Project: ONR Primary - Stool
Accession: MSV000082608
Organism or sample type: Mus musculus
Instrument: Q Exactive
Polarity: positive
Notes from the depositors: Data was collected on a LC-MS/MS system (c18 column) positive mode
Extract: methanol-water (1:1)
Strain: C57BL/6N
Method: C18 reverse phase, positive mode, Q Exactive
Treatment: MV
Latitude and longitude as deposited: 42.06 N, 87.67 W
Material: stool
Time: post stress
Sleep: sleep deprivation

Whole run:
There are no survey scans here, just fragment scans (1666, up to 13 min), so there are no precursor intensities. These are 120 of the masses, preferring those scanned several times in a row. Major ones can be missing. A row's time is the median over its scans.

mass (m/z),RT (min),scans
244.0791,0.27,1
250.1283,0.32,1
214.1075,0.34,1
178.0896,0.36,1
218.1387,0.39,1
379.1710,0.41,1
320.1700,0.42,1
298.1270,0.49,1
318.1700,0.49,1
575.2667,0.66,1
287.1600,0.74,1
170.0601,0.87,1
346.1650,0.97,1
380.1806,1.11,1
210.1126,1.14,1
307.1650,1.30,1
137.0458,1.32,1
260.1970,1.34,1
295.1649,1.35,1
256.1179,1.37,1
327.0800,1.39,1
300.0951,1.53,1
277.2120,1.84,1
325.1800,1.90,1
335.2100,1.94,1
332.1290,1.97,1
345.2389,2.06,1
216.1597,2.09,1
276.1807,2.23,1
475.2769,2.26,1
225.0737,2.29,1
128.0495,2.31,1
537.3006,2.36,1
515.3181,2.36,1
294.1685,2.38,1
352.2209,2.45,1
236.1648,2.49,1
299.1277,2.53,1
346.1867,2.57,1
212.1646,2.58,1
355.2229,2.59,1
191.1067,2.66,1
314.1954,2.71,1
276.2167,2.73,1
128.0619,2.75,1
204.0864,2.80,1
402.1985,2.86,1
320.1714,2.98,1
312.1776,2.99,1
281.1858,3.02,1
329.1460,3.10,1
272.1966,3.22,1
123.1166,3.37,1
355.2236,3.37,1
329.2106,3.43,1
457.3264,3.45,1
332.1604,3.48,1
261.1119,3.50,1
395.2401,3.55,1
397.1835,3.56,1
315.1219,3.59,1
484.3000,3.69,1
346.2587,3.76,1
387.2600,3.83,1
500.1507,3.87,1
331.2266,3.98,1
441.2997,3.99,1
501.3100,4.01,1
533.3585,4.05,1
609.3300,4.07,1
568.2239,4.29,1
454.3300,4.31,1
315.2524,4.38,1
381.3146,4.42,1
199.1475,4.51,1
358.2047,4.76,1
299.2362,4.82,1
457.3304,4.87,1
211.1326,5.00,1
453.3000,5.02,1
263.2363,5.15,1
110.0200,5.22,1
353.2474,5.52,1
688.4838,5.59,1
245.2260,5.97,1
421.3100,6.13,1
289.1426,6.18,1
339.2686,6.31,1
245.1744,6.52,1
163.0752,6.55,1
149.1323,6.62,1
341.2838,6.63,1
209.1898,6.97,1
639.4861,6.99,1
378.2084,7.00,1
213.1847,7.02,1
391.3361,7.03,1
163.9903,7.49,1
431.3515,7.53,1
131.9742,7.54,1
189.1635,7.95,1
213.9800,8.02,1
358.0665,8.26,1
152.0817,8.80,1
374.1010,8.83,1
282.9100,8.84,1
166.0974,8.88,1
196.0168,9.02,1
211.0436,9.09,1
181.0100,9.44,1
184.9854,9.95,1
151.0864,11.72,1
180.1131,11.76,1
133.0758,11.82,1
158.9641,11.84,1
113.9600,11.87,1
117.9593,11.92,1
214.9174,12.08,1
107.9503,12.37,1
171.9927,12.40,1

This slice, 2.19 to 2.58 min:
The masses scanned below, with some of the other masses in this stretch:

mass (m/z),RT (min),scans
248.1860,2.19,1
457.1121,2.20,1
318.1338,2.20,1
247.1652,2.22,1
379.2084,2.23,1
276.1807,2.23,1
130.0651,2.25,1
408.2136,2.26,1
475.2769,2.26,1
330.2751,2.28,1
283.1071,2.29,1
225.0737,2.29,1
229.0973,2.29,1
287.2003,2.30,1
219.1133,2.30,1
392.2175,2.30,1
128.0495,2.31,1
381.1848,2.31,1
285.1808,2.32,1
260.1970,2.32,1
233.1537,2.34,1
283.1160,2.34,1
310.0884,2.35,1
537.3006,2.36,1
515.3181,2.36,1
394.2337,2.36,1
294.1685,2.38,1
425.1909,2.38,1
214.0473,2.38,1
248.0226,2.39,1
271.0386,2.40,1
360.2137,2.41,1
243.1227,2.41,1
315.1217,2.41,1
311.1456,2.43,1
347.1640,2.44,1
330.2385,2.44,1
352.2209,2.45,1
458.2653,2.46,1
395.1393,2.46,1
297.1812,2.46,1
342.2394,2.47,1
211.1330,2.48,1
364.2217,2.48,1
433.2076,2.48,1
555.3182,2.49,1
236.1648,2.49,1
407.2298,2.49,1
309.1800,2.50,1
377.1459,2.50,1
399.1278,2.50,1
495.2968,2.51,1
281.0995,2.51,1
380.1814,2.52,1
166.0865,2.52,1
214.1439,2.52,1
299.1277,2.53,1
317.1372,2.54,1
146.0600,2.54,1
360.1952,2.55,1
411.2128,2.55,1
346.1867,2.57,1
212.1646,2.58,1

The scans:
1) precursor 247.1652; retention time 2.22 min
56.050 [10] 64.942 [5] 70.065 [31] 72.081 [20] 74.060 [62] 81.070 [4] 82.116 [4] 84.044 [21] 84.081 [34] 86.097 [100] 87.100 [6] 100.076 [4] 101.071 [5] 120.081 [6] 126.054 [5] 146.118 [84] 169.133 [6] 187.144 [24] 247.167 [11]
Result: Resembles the [M+H]+ spectrum of Thr-Ile (CCC(C)C(NC(=O)C(N)C(C)O)C(=O)O, m/z 233.1496); the precursor differs by +CH2. 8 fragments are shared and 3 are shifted. Formula C11H22N2O4, [M+H]+. Likely change: one more CH2 (methylated form or homolog). The formula is firmer than the structure.
Peak assignments:
m/z 56.050 C3H6N+
m/z 70.065 C4H8N+
m/z 72.081 C4H10N+
m/z 74.060 C3H8NO+
m/z 84.044 C4H6NO+
m/z 84.081 C5H10N+
m/z 86.097 C5H12N+
m/z 101.071 C4H9N2O+
m/z 120.081 C8H10N+
m/z 146.118 C7H16NO2+
m/z 169.133 C9H17N2O+
m/z 187.144 C9H19N2O2+
m/z 247.167 C11H23N2O4+ (precursor)

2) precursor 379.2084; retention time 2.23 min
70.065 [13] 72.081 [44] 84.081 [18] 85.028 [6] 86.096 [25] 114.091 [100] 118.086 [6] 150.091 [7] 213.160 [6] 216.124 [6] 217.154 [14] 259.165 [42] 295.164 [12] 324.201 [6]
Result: Likely formula C16H30N2O8 ([M+H]+, ion C16H31N2O8+).
Peak assignments:
m/z 70.065 C4H8N+
m/z 72.081 C4H10N+
m/z 84.081 C5H10N+
m/z 85.028 C4H5O2+
m/z 86.096 C5H12N+
m/z 114.091 C6H12NO+
m/z 118.086 C5H12NO2+
m/z 150.091 C9H12NO+
m/z 213.160 C11H21N2O2+
m/z 216.124 C10H18NO4+
m/z 217.154 C10H21N2O3+
m/z 259.165 C12H23N2O4+
m/z 295.164 C15H23N2O4+
m/z 324.201 C14H30NO7+

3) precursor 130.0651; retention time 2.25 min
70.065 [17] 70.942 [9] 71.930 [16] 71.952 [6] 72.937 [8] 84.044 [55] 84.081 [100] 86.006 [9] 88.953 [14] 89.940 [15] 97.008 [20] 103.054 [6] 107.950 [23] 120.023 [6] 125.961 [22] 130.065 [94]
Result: Ion formula C9H8N+; adduct and structure open. A better scan would help confirm this. Some main peaks are unassigned, so the spectrum may be mixed.

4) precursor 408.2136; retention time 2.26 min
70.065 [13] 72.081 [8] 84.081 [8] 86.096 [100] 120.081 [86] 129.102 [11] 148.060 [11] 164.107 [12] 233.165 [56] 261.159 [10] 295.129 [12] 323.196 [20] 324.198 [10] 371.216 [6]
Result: [M+H]+ of C20H29N3O6; a weak lead is Leu-Phe-Glu, CC(C)CC(N)C(=O)NC(Cc1ccccc1)C(=O)NC(CCC(=O)O)C(=O)O or something close to it. Likely class: Polypeptides.
Peak assignments:
m/z 70.065 C4H8N+
m/z 72.081 C4H10N+
m/z 84.081 C5H10N+
m/z 86.096 C5H12N+
m/z 120.081 C8H10N+
m/z 129.102 C6H13N2O+
m/z 148.060 C5H10NO4+
m/z 164.107 C10H14NO+
m/z 233.165 C14H21N2O+
m/z 261.159 C15H21N2O2+
m/z 295.129 C14H19N2O5+
m/z 323.196 C17H27N2O4+

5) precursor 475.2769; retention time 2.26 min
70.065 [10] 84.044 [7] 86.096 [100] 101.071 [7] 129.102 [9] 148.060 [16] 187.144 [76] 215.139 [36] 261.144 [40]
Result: Tentative composition C21H39N4O8+.
Peak assignments:
m/z 70.065 C4H8N+
m/z 84.044 C4H6NO+
m/z 86.096 C5H12N+
m/z 101.071 C4H9N2O+
m/z 129.102 C6H13N2O+
m/z 148.060 C5H10NO4+
m/z 187.144 C9H19N2O2+
m/z 215.139 C10H19N2O3+
m/z 261.144 C11H21N2O5+

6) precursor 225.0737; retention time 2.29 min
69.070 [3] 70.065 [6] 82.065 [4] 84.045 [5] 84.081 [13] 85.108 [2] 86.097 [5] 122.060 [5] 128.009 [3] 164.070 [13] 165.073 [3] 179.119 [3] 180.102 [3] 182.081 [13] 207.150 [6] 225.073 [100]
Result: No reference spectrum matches. Formula: undetermined. Low-mass fragments fit 122.060 C7H8NO+, 84.045 C4H6NO+, 82.065 C5H8N+, 70.065 C4H8N+, 69.070 C5H9+.

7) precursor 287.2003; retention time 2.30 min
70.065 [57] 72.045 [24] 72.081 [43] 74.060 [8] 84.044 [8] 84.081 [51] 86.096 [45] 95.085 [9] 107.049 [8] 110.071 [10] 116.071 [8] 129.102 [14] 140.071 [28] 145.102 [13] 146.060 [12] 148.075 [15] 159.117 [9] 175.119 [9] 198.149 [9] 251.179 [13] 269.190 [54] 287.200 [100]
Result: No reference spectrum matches. Formula: undetermined. Precursor loses H2O to 269.190, 2 H2O to 251.179. Low-mass fragments fit 159.117 C12H15+, 145.102 C11H13+, 110.071 C5H8N3+, 107.049 C7H7O+, 95.085 C7H11+, 86.096 C5H12N+, 84.081 C5H10N+, 84.044 C4H6NO+, 74.060 C3H8NO+, 72.081 C4H10N+, 72.045 C3H6NO+, 70.065 C4H8N+.

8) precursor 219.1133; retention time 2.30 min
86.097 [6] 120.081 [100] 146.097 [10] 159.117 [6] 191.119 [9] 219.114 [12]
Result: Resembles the [M+H-H2O]+ spectrum of Prolylyphenylalanine (O=C(O)C(Cc1ccccc1)N=C(O)C1CCCN1, m/z 245.1285); the precursor differs by -C2H2. (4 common, 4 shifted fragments) That gives C12H15N2O2+. Treat the relationship as a lead only.
Peak assignments:
m/z 120.081 C8H10N+
m/z 146.097 C10H12N+
m/z 191.119 C11H15N2O+
m/z 219.114 C12H15N2O2+ (precursor)

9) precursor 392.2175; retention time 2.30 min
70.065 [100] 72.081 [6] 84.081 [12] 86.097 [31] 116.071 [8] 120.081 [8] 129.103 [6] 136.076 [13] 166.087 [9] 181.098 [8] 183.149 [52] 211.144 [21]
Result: Likely formula C20H29N3O5 ([M+H]+, ion C20H30N3O5+).
Peak assignments:
m/z 70.065 C4H8N+
m/z 72.081 C4H10N+
m/z 84.081 C5H10N+
m/z 86.097 C5H12N+
m/z 116.071 C5H10NO2+
m/z 120.081 C8H10N+
m/z 129.103 C6H13N2O+
m/z 136.076 C8H10NO+
m/z 166.087 C9H12NO2+
m/z 181.098 C9H13N2O2+
m/z 183.149 C10H19N2O+
m/z 211.144 C11H19N2O2+
Chance of each structure for C20H29N3O5 [M+H]+:
Pro-Ile-Tyr, CCC(C)C(NC(=O)C1CCCN1)C(=O)NC(Cc1ccc(O)cc1)C(=O)O 25%
Pro-Leu-Tyr, CC(C)CC(NC(=O)C1CCCN1)C(=O)NC(Cc1ccc(O)cc1)C(=O)O 6%
none of these 69%

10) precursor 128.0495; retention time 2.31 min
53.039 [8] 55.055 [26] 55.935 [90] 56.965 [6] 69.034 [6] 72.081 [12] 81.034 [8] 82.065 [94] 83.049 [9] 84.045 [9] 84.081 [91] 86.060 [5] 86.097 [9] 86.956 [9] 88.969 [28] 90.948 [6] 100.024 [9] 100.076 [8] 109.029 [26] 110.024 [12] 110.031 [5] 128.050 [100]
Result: Ion formula C9H6N+; adduct and structure open. This ion alone may not settle the call. Some main peaks are unassigned, so the spectrum may be mixed.

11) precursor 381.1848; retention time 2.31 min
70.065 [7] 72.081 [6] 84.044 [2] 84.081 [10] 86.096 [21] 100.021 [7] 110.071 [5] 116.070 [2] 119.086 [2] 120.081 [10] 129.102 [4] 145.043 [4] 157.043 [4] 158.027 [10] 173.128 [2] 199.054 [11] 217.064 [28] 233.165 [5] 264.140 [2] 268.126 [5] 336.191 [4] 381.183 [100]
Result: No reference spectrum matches. Tentative formulas, best first: C19H29N2O4S+ 0.11. Low-mass fragments fit 173.128 C8H17N2O2+, 120.081 C8H10N+, 119.086 C9H11+, 116.070 C5H10NO2+, 110.071 C5H8N3+, 86.096 C5H12N+, 84.081 C5H10N+, 84.044 C4H6NO+, 72.081 C4H10N+, 70.065 C4H8N+.

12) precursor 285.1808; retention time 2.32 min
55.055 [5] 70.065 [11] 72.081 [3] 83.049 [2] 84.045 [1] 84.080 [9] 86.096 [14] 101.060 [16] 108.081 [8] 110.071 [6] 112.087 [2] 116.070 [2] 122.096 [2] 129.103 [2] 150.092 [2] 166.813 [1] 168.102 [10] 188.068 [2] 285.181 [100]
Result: Tentative composition C14H25N2O4+.
Peak assignments:
m/z 55.055 C4H7+
m/z 70.065 C4H8N+
m/z 72.081 C4H10N+
m/z 83.049 C5H7O+
m/z 84.045 C4H6NO+
m/z 84.080 C5H10N+
m/z 86.096 C5H12N+
m/z 101.060 C5H9O2+
m/z 108.081 C7H10N+
m/z 116.070 C5H10NO2+
m/z 122.096 C8H12N+
m/z 129.103 C6H13N2O+
m/z 150.092 C9H12NO+
m/z 168.102 C9H14NO2+
m/z 285.181 C14H25N2O4+ (precursor)
Chance of each structure for C14H24N2O4 [M+H]+:
O=C(O)CCCCN=CCCC=NCCCCC(=O)O (in silico) 13%
none of these 87%

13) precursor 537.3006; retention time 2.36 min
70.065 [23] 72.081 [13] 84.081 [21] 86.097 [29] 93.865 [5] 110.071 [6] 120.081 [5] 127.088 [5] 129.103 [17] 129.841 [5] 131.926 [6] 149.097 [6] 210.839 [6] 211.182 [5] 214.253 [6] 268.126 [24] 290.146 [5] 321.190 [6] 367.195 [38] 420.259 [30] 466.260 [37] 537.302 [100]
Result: Likely formula C23H42N6O7 ([M+Na]+, ion C23H42N6NaO7+).
Peak assignments:
m/z 70.065 C4H8N+
m/z 72.081 C4H10N+
m/z 84.081 C5H10N+
m/z 86.097 C5H12N+
m/z 110.071 C5H8N3+
m/z 120.081 C8H10N+
m/z 129.103 C6H13N2O+
m/z 214.253 C14H32N+
m/z 290.146 C10H20N5O5+
m/z 537.302 C23H42N6NaO7+ (precursor)

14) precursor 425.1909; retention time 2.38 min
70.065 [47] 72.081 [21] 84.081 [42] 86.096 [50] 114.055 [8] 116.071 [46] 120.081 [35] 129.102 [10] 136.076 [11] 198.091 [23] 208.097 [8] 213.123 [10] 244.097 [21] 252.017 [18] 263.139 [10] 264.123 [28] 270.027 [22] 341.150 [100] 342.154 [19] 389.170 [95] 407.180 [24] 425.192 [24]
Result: Likely formula C20H28N2O8 ([M+H]+, ion C20H29N2O8+). Likely class: Carboxylic acids and derivatives.
Peak assignments:
m/z 70.065 C4H8N+
m/z 72.081 C4H10N+
m/z 84.081 C5H10N+
m/z 86.096 C5H12N+
m/z 114.055 C5H8NO2+
m/z 116.071 C5H10NO2+
m/z 120.081 C8H10N+
m/z 129.102 C6H13N2O+
m/z 136.076 C8H10NO+
m/z 198.091 C13H12NO+
m/z 208.097 C11H14NO3+
m/z 213.123 C10H17N2O3+
m/z 244.097 C14H14NO3+
m/z 263.139 C14H19N2O3+
m/z 264.123 C14H18NO4+
m/z 341.150 C19H21N2O4+
m/z 389.170 C20H25N2O6+
m/z 407.180 C20H27N2O7+
m/z 425.192 C20H29N2O8+ (precursor)
Chance of each structure for C20H28N2O8 [M+H]+:
O=C(CNC(Cc1ccccc1)C(=O)N1CCCC1C(=O)O)C(O)C(O)C(O)CO (in silico) 12%
O=C(O)C1CCCN1C(=O)C(Cc1ccccc1)NCC1(O)OC(CO)C(O)C1O (in silico) 4%
none of these 84%

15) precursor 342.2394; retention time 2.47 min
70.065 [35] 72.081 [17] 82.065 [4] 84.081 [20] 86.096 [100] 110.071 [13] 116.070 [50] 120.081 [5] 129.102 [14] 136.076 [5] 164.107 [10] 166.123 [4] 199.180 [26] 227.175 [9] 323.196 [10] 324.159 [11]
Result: [M+H]+ of C17H31N3O4; a weak lead is Ile-Ile-Pro, CCC(C)C(N)C(=O)NC(C(=O)N1CCCC1C(=O)O)C(C)CC or something close to it. Likely class: Carboxylic acids and derivatives.
Peak assignments:
m/z 70.065 C4H8N+
m/z 72.081 C4H10N+
m/z 82.065 C5H8N+
m/z 84.081 C5H10N+
m/z 86.096 C5H12N+
m/z 110.071 C5H8N3+
m/z 116.070 C5H10NO2+
m/z 120.081 C8H10N+
m/z 129.102 C6H13N2O+
m/z 136.076 C8H10NO+
m/z 164.107 C10H14NO+
m/z 166.123 C10H16NO+
m/z 199.180 C11H23N2O+
m/z 227.175 C12H23N2O2+
Chance of each structure for C17H31N3O4 [M+H]+:
Ile-Ile-Pro, CCC(C)C(N)C(=O)NC(C(=O)N1CCCC1C(=O)O)C(C)CC 24%
Ile-Leu-Pro, CCC(C)C(N)C(=O)NC(CC(C)C)C(=O)N1CCCC1C(=O)O 8%
Leu-Ile-Pro, CCC(C)C(NC(=O)C(N)CC(C)C)C(=O)N1CCCC1C(=O)O 5%
Leu-Leu-Pro, CC(C)CC(N)C(=O)NC(CC(C)C)C(=O)N1CCCC1C(=O)O 5%
none of these 58%

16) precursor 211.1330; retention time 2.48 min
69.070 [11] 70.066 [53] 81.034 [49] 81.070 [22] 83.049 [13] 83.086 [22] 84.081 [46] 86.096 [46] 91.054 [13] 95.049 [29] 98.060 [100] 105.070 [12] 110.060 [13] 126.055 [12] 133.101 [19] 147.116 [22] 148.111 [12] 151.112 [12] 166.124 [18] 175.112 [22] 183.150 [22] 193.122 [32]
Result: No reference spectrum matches. Formula: undetermined. Precursor loses H2O to 193.122, 2 H2O to 175.112, C2H4O2 to 151.112, CH2O2 + H2O to 147.116. Low-mass fragments fit 151.112 C10H15O+, 147.116 C11H15+, 133.101 C10H13+, 105.070 C8H9+, 95.049 C6H7O+, 91.054 C7H7+, 86.096 C5H12N+, 83.086 C6H11+, 83.049 C5H7O+, 81.070 C6H9+, 81.034 C5H5O+, 69.070 C5H9+.

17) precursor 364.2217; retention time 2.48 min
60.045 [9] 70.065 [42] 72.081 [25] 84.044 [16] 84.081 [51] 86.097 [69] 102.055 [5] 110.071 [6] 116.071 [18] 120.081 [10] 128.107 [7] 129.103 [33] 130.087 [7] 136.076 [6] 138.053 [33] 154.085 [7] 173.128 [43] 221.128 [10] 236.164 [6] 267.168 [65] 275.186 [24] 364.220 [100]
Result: Appears at about the same time as scan 15, and together they fit one molecule, C17H31N3O4, as [M+H]+ there and [M+Na]+ here. That would make the ion C17H31N3NaO4+.
Peak assignments:
m/z 60.045 C2H6NO+
m/z 70.065 C4H8N+
m/z 72.081 C4H10N+
m/z 84.044 C4H6NO+
m/z 84.081 C5H10N+
m/z 86.097 C5H12N+
m/z 102.055 C4H8NO2+
m/z 110.071 C5H8N3+
m/z 116.071 C5H10NO2+
m/z 120.081 C8H10N+
m/z 128.107 C7H14NO+
m/z 129.103 C6H13N2O+
m/z 130.087 C6H12NO2+
m/z 136.076 C8H10NO+
m/z 138.053 C5H9NNaO2+
m/z 154.085 C6H13NNaO2+
m/z 173.128 C8H17N2O2+
m/z 221.128 C12H17N2O2+
m/z 236.164 C14H22NO2+
m/z 267.168 C12H24N2NaO3+
m/z 364.220 C17H31N3NaO4+ (precursor)
Chance of each structure for C17H31N3O4 [M+Na]+:
Ile-Leu-Pro, CCC(C)C(N)C(=O)NC(CC(C)C)C(=O)N1CCCC1C(=O)O 6%
Ile-Ile-Pro, CCC(C)C(N)C(=O)NC(C(=O)N1CCCC1C(=O)O)C(C)CC 5%
none of these 89%

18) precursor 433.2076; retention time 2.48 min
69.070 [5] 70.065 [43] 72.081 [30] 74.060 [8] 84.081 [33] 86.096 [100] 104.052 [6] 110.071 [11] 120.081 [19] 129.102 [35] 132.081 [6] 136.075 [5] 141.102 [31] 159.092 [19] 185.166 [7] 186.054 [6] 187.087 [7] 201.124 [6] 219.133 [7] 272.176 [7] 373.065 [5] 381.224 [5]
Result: [M+H]+ of C21H28N4O6; a weak lead is CCC(C)C(N)C(=O)NC(Cc1c[nH]c2ccccc12)C(=O)NC(CC(=O)O)C(=O)O or something close to it.
Peak assignments:
m/z 69.070 C5H9+
m/z 70.065 C4H8N+
m/z 72.081 C4H10N+
m/z 74.060 C3H8NO+
m/z 84.081 C5H10N+
m/z 86.096 C5H12N+
m/z 110.071 C5H8N3+
m/z 120.081 C8H10N+
m/z 129.102 C6H13N2O+
m/z 132.081 C9H10N+
m/z 136.075 C8H10NO+
m/z 141.102 C7H13N2O+
m/z 159.092 C10H11N2+
m/z 186.054 C11H8NO2+
m/z 187.087 C11H11N2O+
m/z 201.124 C9H17N2O3+
m/z 219.133 C9H19N2O4+
m/z 272.176 C16H22N3O+
Chance of each structure for C21H28N4O6 [M+H]+:
CCC(C)C(N)C(=O)NC(Cc1c[nH]c2ccccc12)C(=O)NC(CC(=O)O)C(=O)O 34%
CC(C)CC(N)C(=O)NC(Cc1c[nH]c2ccccc12)C(=O)NC(CC(=O)O)C(=O)O 17%
none of these 49%

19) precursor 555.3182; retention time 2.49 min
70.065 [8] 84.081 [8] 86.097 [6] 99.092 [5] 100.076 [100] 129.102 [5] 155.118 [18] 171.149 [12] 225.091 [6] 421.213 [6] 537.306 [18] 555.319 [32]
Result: Tentative composition C30H43N4O6+. A better scan would help confirm this.
Peak assignments:
m/z 70.065 C4H8N+
m/z 84.081 C5H10N+
m/z 86.097 C5H12N+
m/z 99.092 C5H11N2+
m/z 100.076 C5H10NO+
m/z 129.102 C6H13N2O+
m/z 155.118 C8H15N2O+
m/z 171.149 C9H19N2O+
m/z 225.091 C15H13O2+
m/z 421.213 C25H29N2O4+
m/z 537.306 C30H41N4O5+
m/z 555.319 C30H43N4O6+ (precursor)

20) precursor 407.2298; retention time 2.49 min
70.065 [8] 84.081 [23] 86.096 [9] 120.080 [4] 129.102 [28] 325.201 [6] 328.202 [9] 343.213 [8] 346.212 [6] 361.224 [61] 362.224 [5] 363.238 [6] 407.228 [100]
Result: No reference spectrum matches. Tentative formulas, best first: C20H31N4O5+ 0.17. Precursor loses CH2O2 to 361.224, CH2O2 + H2O to 343.213. Low-mass fragments fit 129.102 C6H13N2O+, 120.080 C8H10N+, 86.096 C5H12N+, 84.081 C5H10N+, 70.065 C4H8N+.

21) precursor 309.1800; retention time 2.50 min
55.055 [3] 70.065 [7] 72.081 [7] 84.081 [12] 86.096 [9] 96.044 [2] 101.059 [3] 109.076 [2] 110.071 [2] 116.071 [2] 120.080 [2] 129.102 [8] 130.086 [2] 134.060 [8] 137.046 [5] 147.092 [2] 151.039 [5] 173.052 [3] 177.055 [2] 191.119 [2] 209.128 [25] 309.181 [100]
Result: Tentative composition C16H25N2O4+. A better scan would help confirm this.
Peak assignments:
m/z 55.055 C4H7+
m/z 70.065 C4H8N+
m/z 72.081 C4H10N+
m/z 84.081 C5H10N+
m/z 86.096 C5H12N+
m/z 96.044 C5H6NO+
m/z 101.059 C5H9O2+
m/z 109.076 C6H9N2+
m/z 116.071 C5H10NO2+
m/z 120.080 C8H10N+
m/z 129.102 C6H13N2O+
m/z 130.086 C6H12NO2+
m/z 134.060 C8H8NO+
m/z 147.092 C9H11N2+
m/z 151.039 C8H7O3+
m/z 177.055 C10H9O3+
m/z 191.119 C11H15N2O+
m/z 209.128 C11H17N2O2+
m/z 309.181 C16H25N2O4+ (precursor)

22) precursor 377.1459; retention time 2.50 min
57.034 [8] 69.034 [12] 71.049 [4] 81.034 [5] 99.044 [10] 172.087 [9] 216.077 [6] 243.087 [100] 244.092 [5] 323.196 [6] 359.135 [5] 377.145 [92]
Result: [M+H]+, C17H20N4O6, Cc1cc2nc3c(O)nc(=O)nc-3n(CC(O)C(O)C(O)CO)c2cc1C, Riboflavin [level 2].
Peak assignments:
m/z 57.034 C3H5O+
m/z 69.034 C4H5O+
m/z 71.049 C4H7O+
m/z 81.034 C5H5O+
m/z 99.044 C5H7O2+
m/z 172.087 C10H10N3+
m/z 216.077 C11H10N3O2+
m/z 243.087 C12H11N4O2+ from *n1c2nc(=O)nc(O)c-2nc2cc(C)c(C)cc21
m/z 359.135 C17H19N4O5+
m/z 377.145 C17H21N4O6+ (precursor)

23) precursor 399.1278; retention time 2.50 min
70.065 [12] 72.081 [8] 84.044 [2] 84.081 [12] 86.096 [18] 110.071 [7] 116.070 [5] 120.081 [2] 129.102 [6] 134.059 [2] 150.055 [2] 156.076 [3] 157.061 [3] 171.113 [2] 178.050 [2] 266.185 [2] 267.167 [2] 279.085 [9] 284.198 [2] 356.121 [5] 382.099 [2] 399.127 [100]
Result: Appears at about the same time as scan 22, and together they fit one molecule, C17H20N4O6, as [M+H]+ there and [M+Na]+ here. [M+Na]+ of C17H20N4O6; best candidate, uncertain: Riboflavin, Cc1cc2nc3c(=O)[nH]c(=O)nc-3n(CC(O)C(O)C(O)CO)c2cc1C.
Peak assignments:
m/z 70.065 C4H8N+
m/z 72.081 C4H10N+
m/z 84.044 C4H6NO+
m/z 84.081 C5H10N+
m/z 86.096 C5H12N+
m/z 110.071 C5H8N3+
m/z 116.070 C5H10NO2+
m/z 120.081 C8H10N+
m/z 129.102 C6H13N2O+
m/z 134.059 C8H8NO+
m/z 150.055 C8H8NO2+
m/z 156.076 C6H10N3O2+
m/z 157.061 C6H9N2O3+
m/z 171.113 C8H15N2O2+
m/z 178.050 C9H8NO3+
m/z 356.121 C16H19N3NaO5+
m/z 399.127 C17H20N4NaO6+ (precursor)
Chance of each structure for C17H20N4O6 [M+Na]+:
Riboflavin, Cc1cc2nc3c(=O)[nH]c(=O)nc-3n(CC(O)C(O)C(O)CO)c2cc1C 69%
none of these 31%

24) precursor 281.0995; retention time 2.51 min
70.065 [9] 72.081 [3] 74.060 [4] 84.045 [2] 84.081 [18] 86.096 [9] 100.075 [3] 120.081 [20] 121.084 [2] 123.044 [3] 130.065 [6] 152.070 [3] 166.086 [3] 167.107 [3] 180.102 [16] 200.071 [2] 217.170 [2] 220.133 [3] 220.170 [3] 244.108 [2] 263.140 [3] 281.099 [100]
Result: Tentative composition C10H21N2O3S2+. This spectrum alone may not be enough to confirm it.
Peak assignments:
m/z 70.065 C4H8N+
m/z 72.081 C4H10N+
m/z 74.060 C3H8NO+
m/z 84.045 C4H6NO+
m/z 84.081 C5H10N+
m/z 86.096 C5H12N+
m/z 100.075 C5H10NO+
m/z 120.081 C8H10N+
m/z 123.044 C7H7O2+
m/z 130.065 C9H8N+
m/z 152.070 C8H10NO2+
m/z 166.086 C9H12NO2+
m/z 167.107 C10H15O2+
m/z 180.102 C10H14NO2+
m/z 281.099 C10H21N2O3S2+ (precursor)
Chance of each structure for C10H20N2O3S2 [M+H]+:
H-met-met-oh, CSCCC(N)C(=O)NC(CCSC)C(=O)O 41%
none of these 59%

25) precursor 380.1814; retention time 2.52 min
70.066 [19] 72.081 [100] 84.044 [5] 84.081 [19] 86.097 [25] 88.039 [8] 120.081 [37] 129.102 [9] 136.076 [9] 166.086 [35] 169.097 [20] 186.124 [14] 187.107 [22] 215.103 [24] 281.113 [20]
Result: [M+H]+ of C18H25N3O6; a weak lead is Val-Asp-Phe, CC(C)C(N)C(=O)NC(CC(=O)O)C(=O)NC(Cc1ccccc1)C(=O)O or something close to it.
Peak assignments:
m/z 70.066 C4H8N+
m/z 72.081 C4H10N+
m/z 84.044 C4H6NO+
m/z 84.081 C5H10N+
m/z 86.097 C5H12N+
m/z 88.039 C3H6NO2+
m/z 120.081 C8H10N+
m/z 129.102 C6H13N2O+
m/z 136.076 C8H10NO+
m/z 166.086 C9H12NO2+
m/z 169.097 C8H13N2O2+
m/z 186.124 C8H16N3O2+
m/z 187.107 C8H15N2O3+
m/z 215.103 C9H15N2O4+
m/z 281.113 C13H17N2O5+

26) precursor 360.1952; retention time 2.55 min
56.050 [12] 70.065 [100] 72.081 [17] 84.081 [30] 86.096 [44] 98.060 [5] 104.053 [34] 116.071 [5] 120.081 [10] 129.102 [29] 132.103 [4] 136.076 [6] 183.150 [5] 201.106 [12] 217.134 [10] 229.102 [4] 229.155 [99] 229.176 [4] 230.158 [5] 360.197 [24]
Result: Likely formula C16H29N3O4S ([M+H]+, ion C16H30N3O4S+).
Peak assignments:
m/z 56.050 C3H6N+
m/z 70.065 C4H8N+
m/z 72.081 C4H10N+
m/z 84.081 C5H10N+
m/z 86.096 C5H12N+
m/z 98.060 C5H8NO+
m/z 104.053 C4H10NS+
m/z 116.071 C5H10NO2+
m/z 120.081 C8H10N+
m/z 129.102 C6H13N2O+
m/z 136.076 C8H10NO+
m/z 183.150 C10H19N2O+
m/z 201.106 C9H17N2OS+
m/z 217.134 C13H17N2O+
m/z 229.155 C11H21N2O3+
m/z 360.197 C16H30N3O4S+ (precursor)
Chance of each structure for C16H29N3O4S [M+H]+:
Met-Pro-Leu, CSCCC(N)C(=O)N1CCCC1C(=O)NC(CC(C)C)C(=O)O 20%
Met-Pro-Ile, CCC(C)C(NC(=O)C1CCCN1C(=O)C(N)CCSC)C(=O)O 17%
none of these 63%

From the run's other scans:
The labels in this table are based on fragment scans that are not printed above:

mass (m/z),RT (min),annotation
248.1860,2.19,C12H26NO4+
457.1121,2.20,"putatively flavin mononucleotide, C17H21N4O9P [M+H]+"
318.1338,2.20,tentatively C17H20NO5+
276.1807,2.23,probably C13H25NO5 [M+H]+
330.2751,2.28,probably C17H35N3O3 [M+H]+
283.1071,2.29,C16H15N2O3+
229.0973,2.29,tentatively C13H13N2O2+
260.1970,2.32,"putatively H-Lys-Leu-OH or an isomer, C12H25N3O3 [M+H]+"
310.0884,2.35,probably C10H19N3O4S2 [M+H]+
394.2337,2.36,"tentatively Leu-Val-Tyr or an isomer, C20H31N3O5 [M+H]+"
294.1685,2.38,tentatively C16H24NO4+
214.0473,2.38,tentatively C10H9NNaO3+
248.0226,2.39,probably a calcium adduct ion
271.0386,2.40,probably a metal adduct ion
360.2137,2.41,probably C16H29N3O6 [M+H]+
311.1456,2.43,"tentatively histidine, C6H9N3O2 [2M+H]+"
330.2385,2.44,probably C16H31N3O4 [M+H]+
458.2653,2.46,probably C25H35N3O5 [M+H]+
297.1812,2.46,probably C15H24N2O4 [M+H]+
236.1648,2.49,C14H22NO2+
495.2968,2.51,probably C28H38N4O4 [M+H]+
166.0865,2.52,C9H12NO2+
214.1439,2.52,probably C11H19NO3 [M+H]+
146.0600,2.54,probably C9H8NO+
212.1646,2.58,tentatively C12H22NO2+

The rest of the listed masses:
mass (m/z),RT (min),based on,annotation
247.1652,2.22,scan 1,probably C11H22N2O4 [M+H]+
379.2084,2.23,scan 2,probably C16H30N2O8 [M+H]+
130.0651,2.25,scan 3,probably C9H8N+ (the spectrum may be mixed)
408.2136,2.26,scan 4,"tentatively Leu-Phe-Glu or an isomer, C20H29N3O6 [M+H]+"
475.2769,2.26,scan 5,tentatively C21H39N4O8+
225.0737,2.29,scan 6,unassigned
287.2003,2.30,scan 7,unassigned
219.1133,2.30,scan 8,C12H15N2O2+
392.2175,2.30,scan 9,probably C20H29N3O5 [M+H]+
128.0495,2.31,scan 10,probably C9H6N+ (the spectrum may be mixed)
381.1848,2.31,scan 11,unassigned
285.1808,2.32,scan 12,tentatively C14H25N2O4+
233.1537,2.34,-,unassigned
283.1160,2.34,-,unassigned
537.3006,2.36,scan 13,probably C23H42N6O7 [M+Na]+
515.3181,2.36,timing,probably [M+H]+ of the molecule that gives 537.3006 (C23H42N6O7)
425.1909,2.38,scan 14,probably C20H28N2O8 [M+H]+
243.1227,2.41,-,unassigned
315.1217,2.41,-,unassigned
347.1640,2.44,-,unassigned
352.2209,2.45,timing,probably [M+Na]+ of the molecule that gives 330.2385 (C16H31N3O4)
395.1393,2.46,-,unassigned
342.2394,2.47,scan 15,"tentatively Ile-Ile-Pro or an isomer, C17H31N3O4 [M+H]+"
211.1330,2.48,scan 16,unassigned
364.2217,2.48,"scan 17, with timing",probably [M+Na]+ of the molecule that gives 342.2394 (tentatively Ile-Ile-Pro or an isomer)
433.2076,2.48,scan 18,"tentatively CCC(C)C(N)C(=O)NC(Cc1c[nH]c2ccccc12)C(=O)NC(CC(=O)O)C(=O)O or an isomer, C21H28N4O6 [M+H]+"
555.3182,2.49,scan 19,tentatively C30H43N4O6+
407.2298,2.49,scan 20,unassigned
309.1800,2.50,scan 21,tentatively C16H25N2O4+
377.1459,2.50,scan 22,"putatively Riboflavin, C17H20N4O6 [M+H]+"
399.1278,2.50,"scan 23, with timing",probably [M+Na]+ of the molecule that gives 377.1459 (putatively Riboflavin)
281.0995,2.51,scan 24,tentatively C10H21N2O3S2+
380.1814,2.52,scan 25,"tentatively Val-Asp-Phe or an isomer, C18H25N3O6 [M+H]+"
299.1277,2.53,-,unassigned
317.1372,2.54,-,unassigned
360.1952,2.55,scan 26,probably C16H29N3O4S [M+H]+
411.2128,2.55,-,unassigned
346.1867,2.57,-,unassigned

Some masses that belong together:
- At 2.36 min, 2 masses probably come from one molecule, C23H42N6O7: 537.3006 [M+Na]+ and 515.3181 [M+H]+.
- At 2.44 min, 2 masses probably come from one molecule, C16H31N3O4: 330.2385 [M+H]+ and 352.2209 [M+Na]+.
- At 2.47 min, 2 masses probably come from one molecule, tentatively Ile-Ile-Pro or an isomer (C17H31N3O4): 342.2394 [M+H]+ and 364.2217 [M+Na]+.
- At 2.50 min, 2 masses probably come from one molecule, putatively Riboflavin (C17H20N4O6): 377.1459 [M+H]+ and 399.1278 [M+Na]+.